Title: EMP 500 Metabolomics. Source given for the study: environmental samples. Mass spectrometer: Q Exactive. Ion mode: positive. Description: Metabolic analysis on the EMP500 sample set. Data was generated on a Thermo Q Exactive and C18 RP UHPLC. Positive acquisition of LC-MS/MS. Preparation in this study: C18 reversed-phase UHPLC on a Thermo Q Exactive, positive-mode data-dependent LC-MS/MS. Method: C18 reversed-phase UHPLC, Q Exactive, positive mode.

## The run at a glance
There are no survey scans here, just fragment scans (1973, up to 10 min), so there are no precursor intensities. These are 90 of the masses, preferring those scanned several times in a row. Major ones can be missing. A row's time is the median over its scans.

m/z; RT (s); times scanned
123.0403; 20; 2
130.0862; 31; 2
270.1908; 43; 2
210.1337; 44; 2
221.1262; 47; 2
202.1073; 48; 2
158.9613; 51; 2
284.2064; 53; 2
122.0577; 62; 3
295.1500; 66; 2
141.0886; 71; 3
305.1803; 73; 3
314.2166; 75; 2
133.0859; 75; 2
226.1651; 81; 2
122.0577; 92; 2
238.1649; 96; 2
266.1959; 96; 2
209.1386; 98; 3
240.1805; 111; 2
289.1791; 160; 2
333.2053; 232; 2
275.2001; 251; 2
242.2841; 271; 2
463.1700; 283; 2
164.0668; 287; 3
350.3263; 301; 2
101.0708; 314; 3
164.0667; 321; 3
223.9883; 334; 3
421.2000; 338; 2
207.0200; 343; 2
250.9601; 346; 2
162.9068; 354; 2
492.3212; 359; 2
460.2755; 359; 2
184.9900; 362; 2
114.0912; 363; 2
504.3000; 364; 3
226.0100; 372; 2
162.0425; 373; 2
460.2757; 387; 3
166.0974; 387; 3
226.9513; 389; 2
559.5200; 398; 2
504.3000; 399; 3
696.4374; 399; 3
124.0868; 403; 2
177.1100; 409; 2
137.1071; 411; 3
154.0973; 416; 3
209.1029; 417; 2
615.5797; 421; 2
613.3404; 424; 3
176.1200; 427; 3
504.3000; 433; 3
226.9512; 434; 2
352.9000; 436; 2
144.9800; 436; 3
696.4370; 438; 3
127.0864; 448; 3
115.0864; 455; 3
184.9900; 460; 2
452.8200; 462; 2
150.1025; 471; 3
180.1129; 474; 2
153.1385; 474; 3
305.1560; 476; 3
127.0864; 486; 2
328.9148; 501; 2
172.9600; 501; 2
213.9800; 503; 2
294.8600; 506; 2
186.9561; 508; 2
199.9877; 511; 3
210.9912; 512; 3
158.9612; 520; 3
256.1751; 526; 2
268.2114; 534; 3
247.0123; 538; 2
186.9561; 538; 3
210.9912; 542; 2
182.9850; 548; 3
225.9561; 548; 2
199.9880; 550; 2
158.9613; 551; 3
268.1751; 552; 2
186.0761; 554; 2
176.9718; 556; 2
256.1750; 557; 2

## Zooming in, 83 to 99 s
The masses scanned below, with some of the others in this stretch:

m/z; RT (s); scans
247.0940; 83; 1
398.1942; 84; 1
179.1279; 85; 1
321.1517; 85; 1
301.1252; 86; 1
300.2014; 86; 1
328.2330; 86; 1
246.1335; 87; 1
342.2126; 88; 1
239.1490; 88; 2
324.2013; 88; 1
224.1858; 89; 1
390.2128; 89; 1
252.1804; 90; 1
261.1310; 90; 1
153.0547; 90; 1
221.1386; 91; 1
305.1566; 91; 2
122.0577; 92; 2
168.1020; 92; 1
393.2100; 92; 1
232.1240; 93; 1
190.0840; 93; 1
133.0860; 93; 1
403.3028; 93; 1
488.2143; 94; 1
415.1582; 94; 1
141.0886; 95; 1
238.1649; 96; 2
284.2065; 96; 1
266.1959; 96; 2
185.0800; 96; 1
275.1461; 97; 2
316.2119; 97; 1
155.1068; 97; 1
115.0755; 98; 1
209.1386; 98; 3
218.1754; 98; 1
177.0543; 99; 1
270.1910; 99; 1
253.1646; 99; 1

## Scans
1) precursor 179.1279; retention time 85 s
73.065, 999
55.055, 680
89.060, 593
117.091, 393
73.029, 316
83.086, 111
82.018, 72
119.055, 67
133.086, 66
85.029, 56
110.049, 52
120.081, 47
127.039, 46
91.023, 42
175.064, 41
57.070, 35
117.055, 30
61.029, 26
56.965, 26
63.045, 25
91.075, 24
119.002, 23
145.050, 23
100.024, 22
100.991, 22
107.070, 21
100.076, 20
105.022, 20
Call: Likely formula C8H18O4 ([M+H]+, ion C8H19O4+). Estimated probability 0.94.
Assigned peaks: m/z 117.091 C6H13O2+ loss of C2H6O2 | m/z 89.060 C4H9O2+ loss of C4H10O2 | m/z 85.029 C4H5O2+ | m/z 83.086 C6H11+ | m/z 73.065 C4H9O+ | m/z 73.029 C3H5O2+ | m/z 55.055 C4H7+

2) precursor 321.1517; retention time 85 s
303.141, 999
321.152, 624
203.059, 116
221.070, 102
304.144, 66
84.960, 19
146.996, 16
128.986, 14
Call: Tentative composition C12H26NaO8+. A better scan would help confirm this. Estimated probability 0.83.
Assigned peaks: m/z 321.152 C12H26NaO8+ (precursor) | m/z 303.141 C12H24NaO7+ loss of H2O

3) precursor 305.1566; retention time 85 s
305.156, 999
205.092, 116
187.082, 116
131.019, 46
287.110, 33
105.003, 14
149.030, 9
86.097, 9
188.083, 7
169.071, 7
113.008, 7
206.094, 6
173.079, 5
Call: The ion is C12H26NaO7+. This ion alone may not settle the call.

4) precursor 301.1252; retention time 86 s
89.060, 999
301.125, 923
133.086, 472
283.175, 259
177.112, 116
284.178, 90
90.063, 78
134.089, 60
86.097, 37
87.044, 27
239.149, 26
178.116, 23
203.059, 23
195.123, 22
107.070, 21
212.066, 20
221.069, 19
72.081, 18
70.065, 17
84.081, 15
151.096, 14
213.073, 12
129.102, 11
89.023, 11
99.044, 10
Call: Tentative composition C12H22NaO7+. This ion alone may not settle the call. Estimated probability 0.65.
Assigned peaks: m/z 301.125 C12H22NaO7+ (precursor) | m/z 177.112 C8H17O4+ | m/z 89.060 C4H9O2+

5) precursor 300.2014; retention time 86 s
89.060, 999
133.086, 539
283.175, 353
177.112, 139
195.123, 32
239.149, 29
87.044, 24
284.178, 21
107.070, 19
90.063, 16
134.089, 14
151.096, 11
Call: Hexaethylene glycol, OCCOCCOCCOCCOCCOCCO; C12H26O7, [M+NH4]+. No standard was run. Estimated probability 0.95. Class: Organooxygen compounds.
Ranked candidates for C12H26O7 [M+NH4]+: Hexaethylene glycol, OCCOCCOCCOCCOCCOCCO, p=0.95 | something else, p=0.05
Assigned peaks: m/z 283.175 C12H27O7+ loss of NH3 | m/z 89.060 C4H9O2+

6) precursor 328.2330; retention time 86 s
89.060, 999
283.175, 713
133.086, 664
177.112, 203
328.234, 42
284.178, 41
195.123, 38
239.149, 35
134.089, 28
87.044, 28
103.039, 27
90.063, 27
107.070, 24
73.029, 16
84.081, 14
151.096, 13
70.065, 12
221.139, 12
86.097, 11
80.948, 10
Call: [M+NH4]+ of C14H30O7; best candidate, uncertain: CCOCCOCCOCCOCCOCCOCCO. Estimated probability 0.63. Class: Organooxygen compounds.
Ranked candidates for C14H30O7 [M+NH4]+: CCOCCOCCOCCOCCOCCOCCO, p=0.63 | something else, p=0.37
Assigned peaks: m/z 328.234 C14H34NO7+ (precursor) | m/z 283.175 C12H27O7+ loss of C2H7N | m/z 177.112 C8H17O4+ | m/z 89.060 C4H9O2+

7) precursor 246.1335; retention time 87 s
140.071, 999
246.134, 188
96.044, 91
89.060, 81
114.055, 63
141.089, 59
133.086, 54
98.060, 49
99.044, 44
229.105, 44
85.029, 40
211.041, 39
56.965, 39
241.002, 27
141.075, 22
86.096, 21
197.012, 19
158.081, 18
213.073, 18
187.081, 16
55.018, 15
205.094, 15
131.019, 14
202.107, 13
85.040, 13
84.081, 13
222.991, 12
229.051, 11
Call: The ion is C11H20NO5+. Estimated probability 0.95.
Assigned peaks: m/z 246.134 C11H20NO5+ (precursor) | m/z 140.071 C7H10NO2+ | m/z 114.055 C5H8NO2+ | m/z 99.044 C5H7O2+ | m/z 98.060 C5H8NO+ | m/z 96.044 C5H6NO+ | m/z 89.060 C4H9O2+

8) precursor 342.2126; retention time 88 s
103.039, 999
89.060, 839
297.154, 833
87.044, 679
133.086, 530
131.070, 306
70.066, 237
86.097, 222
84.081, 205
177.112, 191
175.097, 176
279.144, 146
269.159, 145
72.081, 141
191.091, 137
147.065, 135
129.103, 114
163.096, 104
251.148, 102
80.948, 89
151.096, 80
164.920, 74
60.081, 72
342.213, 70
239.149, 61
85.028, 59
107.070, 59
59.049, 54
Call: The ion is C14H32NO8+. Estimated probability 0.98.
Assigned peaks: m/z 342.213 C14H32NO8+ (precursor) | m/z 297.154 C12H25O8+ loss of C2H7N | m/z 279.144 C12H23O7+ | m/z 269.159 C11H25O7+ loss of C3H7NO | m/z 251.148 C11H23O6+ loss of C3H9NO2 | m/z 239.149 C10H23O6+ | m/z 177.112 C8H17O4+ | m/z 175.097 C8H15O4+ | m/z 163.096 C7H15O4+ | m/z 151.096 C6H15O4+ | m/z 147.065 C6H11O4+ | m/z 131.070 C6H11O3+ | m/z 107.070 C4H11O3+ | m/z 103.039 C4H7O3+ | m/z 89.060 C4H9O2+ | m/z 87.044 C4H7O2+ | m/z 85.028 C4H5O2+ | m/z 59.049 C3H7O+

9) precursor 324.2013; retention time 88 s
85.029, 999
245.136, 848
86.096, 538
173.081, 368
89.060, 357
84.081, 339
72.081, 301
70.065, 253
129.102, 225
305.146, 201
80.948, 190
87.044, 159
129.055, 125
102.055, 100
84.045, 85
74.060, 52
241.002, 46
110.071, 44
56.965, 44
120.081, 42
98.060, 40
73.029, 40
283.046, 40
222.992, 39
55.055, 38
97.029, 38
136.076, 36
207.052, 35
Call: The ion is C14H30NO7+. A better scan would help confirm this. Estimated probability 0.97.
Assigned peaks: m/z 173.081 C8H13O4+ | m/z 129.055 C6H9O3+ | m/z 89.060 C4H9O2+ | m/z 87.044 C4H7O2+ | m/z 85.029 C4H5O2+ | m/z 73.029 C3H5O2+

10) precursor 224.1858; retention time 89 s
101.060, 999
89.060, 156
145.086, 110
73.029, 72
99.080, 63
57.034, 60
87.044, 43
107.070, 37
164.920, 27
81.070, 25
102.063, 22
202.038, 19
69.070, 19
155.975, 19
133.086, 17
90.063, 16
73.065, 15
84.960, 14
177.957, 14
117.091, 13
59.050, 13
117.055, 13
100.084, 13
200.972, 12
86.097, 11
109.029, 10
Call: Tentative composition C10H26NO4+. Estimated probability 0.51.
Assigned peaks: m/z 101.060 C5H9O2+ | m/z 99.080 C6H11O+ | m/z 89.060 C4H9O2+ | m/z 87.044 C4H7O2+ | m/z 73.029 C3H5O2+ | m/z 57.034 C3H5O+

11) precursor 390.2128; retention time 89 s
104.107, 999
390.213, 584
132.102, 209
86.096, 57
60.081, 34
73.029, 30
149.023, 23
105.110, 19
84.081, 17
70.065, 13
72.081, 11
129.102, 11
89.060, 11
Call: Tentative composition C19H28N5O4+. A better scan would help confirm this. Estimated probability 0.68.
Assigned peaks: m/z 390.213 C19H28N5O4+ (precursor) | m/z 132.102 C6H14NO2+ | m/z 104.107 C5H14NO+ | m/z 86.096 C5H12N+

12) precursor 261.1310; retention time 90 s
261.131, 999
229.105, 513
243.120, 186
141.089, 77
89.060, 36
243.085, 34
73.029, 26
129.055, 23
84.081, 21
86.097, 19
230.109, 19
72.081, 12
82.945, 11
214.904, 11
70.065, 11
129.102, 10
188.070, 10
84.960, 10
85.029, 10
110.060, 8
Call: Likely formula C10H22O6 ([M+Na]+, ion C10H22NaO6+). This ion alone may not settle the call. Estimated probability 0.91.
Assigned peaks: m/z 261.131 C10H22NaO6+ (precursor) | m/z 243.120 C10H20NaO5+ loss of H2O | m/z 229.105 C9H18NaO5+ loss of CH4O | m/z 141.089 C6H14NaO2+ | m/z 129.055 C6H9O3+ | m/z 89.060 C4H9O2+ | m/z 73.029 C3H5O2+

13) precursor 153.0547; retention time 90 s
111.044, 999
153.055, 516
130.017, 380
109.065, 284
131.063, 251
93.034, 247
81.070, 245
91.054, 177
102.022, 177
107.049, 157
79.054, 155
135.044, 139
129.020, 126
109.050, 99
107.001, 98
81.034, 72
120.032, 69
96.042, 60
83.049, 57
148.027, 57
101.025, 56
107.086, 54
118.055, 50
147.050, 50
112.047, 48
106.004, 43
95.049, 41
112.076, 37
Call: The ion is C8H9O3+. Estimated probability 1.00.
Ranked candidates for C8H8O3 [M+H]+: Tetrahydrophthalic anhydride, O=C1OC(=O)C2CC=CCC12, p=0.24 | Vanillin, COc1cc(C=O)ccc1O, p=0.06 | 3',4'-Dihydroxyacetophenone, CC(=O)c1ccc(O)c(O)c1, p=0.03 | something else, p=0.67
Assigned peaks: m/z 153.055 C8H9O3+ (precursor) | m/z 135.044 C8H7O2+ loss of H2O | m/z 111.044 C6H7O2+ loss of C2H2O | m/z 109.065 C7H9O+ loss of CO2 | m/z 107.049 C7H7O+ loss of CH2O2 | m/z 95.049 C6H7O+ loss of C2H2O2 | m/z 93.034 C6H5O+ loss of C2H4O2 | m/z 91.054 C7H7+ loss of CH2O3 | m/z 83.049 C5H7O+ loss of C3H2O2 | m/z 81.070 C6H9+ loss of C2O3 | m/z 81.034 C5H5O+ loss of C3H4O2 | m/z 79.054 C6H7+ loss of C2H2O3

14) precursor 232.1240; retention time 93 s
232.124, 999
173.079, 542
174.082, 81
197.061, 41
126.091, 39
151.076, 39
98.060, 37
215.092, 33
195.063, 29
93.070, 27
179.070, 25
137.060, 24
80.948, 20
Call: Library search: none. No formula scored well.

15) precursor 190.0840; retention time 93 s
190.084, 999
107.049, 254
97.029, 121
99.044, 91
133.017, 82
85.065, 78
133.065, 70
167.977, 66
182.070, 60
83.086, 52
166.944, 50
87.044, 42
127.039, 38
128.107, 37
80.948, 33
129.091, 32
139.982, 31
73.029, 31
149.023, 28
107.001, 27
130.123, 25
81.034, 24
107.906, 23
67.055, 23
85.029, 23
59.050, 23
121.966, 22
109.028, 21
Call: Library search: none. No formula scored well. Low-mass fragments fit 129.091 C7H13O2+, 109.028 C6H5O2+, 107.049 C7H7O+, 99.044 C5H7O2+, 97.029 C5H5O2+, 87.044 C4H7O2+, 85.065 C5H9O+, 85.029 C4H5O2+, 83.086 C6H11+, 81.034 C5H5O+, 73.029 C3H5O2+, 67.055 C5H7+, 59.050 C3H7O+.

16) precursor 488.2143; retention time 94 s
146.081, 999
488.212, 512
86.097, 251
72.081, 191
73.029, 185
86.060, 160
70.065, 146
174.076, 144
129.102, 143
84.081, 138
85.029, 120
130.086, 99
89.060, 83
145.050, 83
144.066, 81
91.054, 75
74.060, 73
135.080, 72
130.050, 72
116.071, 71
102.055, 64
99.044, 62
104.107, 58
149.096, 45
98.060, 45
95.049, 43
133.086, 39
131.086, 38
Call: Tentative composition C23H30N5O7+. A better scan would help confirm this. Estimated probability 0.70.
Ranked candidates for C23H29N5O7 [M+H]+: CC(NC(=O)C1CCCN1C(=O)C(CC(=O)O)NC(=O)C(N)Cc1c[nH]c2ccccc12)C(=O)O (in silico), p=0.08 | CC(NC(=O)C1CCCN1C(=O)C(Cc1c[nH]c2ccccc12)NC(=O)C(N)CC(=O)O)C(=O)O (in silico), p=0.04 | something else, p=0.88
Assigned peaks: m/z 488.212 C23H30N5O7+ (precursor) | m/z 174.076 C7H12NO4+ | m/z 149.096 C10H13O+ | m/z 146.081 C6H12NO3+ | m/z 144.066 C6H10NO3+ | m/z 135.080 C9H11O+ | m/z 130.086 C6H12NO2+ | m/z 130.050 C5H8NO3+ | m/z 129.102 C6H13N2O+ | m/z 116.071 C5H10NO2+ | m/z 104.107 C5H14NO+ | m/z 102.055 C4H8NO2+ | m/z 99.044 C5H7O2+ | m/z 98.060 C5H8NO+ | m/z 95.049 C6H7O+ | m/z 91.054 C7H7+ | m/z 89.060 C4H9O2+ | m/z 86.097 C5H12N+ | m/z 86.060 C4H8NO+ | m/z 85.029 C4H5O2+ | m/z 84.081 C5H10N+ | m/z 74.060 C3H8NO+ | m/z 73.029 C3H5O2+ | m/z 72.081 C4H10N+ | m/z 70.065 C4H8N+

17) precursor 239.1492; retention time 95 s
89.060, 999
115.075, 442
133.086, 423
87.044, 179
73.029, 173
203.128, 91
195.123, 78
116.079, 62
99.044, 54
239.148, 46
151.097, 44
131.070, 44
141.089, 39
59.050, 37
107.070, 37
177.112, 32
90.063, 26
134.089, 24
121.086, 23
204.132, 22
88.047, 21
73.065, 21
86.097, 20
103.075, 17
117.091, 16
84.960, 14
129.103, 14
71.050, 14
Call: The ion is C10H23O6+. Possibly formed in the source. Estimated probability 0.99.
Assigned peaks: m/z 239.148 C10H23O6+ (precursor) | m/z 203.128 C10H19O4+ loss of 2 H2O | m/z 195.123 C8H19O5+ loss of C2H4O | m/z 151.097 C6H15O4+ loss of C4H8O2 | m/z 131.070 C6H11O3+ | m/z 115.075 C6H11O2+ | m/z 99.044 C5H7O2+ | m/z 89.060 C4H9O2+ | m/z 87.044 C4H7O2+ | m/z 73.029 C3H5O2+

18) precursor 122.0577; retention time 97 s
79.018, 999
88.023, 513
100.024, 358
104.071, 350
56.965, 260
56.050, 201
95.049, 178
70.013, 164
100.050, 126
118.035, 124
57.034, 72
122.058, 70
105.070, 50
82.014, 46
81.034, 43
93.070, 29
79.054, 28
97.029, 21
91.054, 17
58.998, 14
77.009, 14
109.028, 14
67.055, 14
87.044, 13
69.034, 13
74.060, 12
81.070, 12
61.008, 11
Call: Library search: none. No formula scored well. Low-mass fragments fit 57.034 C3H5O+, 56.050 C3H6N+.

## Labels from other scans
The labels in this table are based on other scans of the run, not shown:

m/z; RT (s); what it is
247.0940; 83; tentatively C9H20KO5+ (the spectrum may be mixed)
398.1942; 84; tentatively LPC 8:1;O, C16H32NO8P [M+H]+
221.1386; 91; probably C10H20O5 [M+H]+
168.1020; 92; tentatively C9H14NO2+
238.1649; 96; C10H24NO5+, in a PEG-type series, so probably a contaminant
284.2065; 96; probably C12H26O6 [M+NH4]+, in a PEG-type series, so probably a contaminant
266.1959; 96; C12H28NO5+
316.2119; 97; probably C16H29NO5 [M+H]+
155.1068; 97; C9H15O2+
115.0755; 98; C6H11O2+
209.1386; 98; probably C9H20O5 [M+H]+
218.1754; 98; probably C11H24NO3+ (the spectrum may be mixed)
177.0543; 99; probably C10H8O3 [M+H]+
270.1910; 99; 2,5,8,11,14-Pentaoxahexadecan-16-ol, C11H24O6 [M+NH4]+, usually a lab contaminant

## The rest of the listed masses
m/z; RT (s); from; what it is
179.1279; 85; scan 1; probably C8H18O4 [M+H]+
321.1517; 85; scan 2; tentatively C12H26NaO8+
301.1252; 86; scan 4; tentatively C12H22NaO7+
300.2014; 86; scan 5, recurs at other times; Hexaethylene glycol, C12H26O7 [M+NH4]+, usually a lab contaminant (perhaps background, or a peak's tail)
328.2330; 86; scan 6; tentatively CCOCCOCCOCCOCCOCCOCCO, C14H30O7 [M+NH4]+, usually a lab contaminant
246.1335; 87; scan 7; C11H20NO5+
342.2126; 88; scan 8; C14H32NO8+
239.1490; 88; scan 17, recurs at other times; C10H23O6+ (perhaps background, or a peak's tail)
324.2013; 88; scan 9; probably C14H30NO7+
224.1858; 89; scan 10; tentatively C10H26NO4+
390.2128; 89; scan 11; tentatively C19H28N5O4+
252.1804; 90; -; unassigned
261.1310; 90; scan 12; probably C10H22O6 [M+Na]+
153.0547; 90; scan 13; C8H9O3+
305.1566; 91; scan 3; probably C12H26NaO7+
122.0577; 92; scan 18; unassigned
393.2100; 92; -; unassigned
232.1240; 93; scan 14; unassigned
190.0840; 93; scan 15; unassigned
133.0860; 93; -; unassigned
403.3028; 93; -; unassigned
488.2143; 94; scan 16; tentatively C23H30N5O7+
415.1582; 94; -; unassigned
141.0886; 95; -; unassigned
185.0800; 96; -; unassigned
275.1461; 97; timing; probably [M+Na]+ of the molecule that gives 270.1910 (2,5,8,11,14-Pentaoxahexadecan-16-ol), usually a lab contaminant
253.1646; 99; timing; probably [M+H]+ of the molecule that gives 270.1910 (2,5,8,11,14-Pentaoxahexadecan-16-ol), usually a lab contaminant

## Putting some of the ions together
- At 99 s, 3 masses probably come from one molecule, 2,5,8,11,14-Pentaoxahexadecan-16-ol (C11H24O6), usually a lab contaminant: 270.1910 [M+NH4]+, 253.1646 [M+H]+ and 275.1461 [M+Na]+.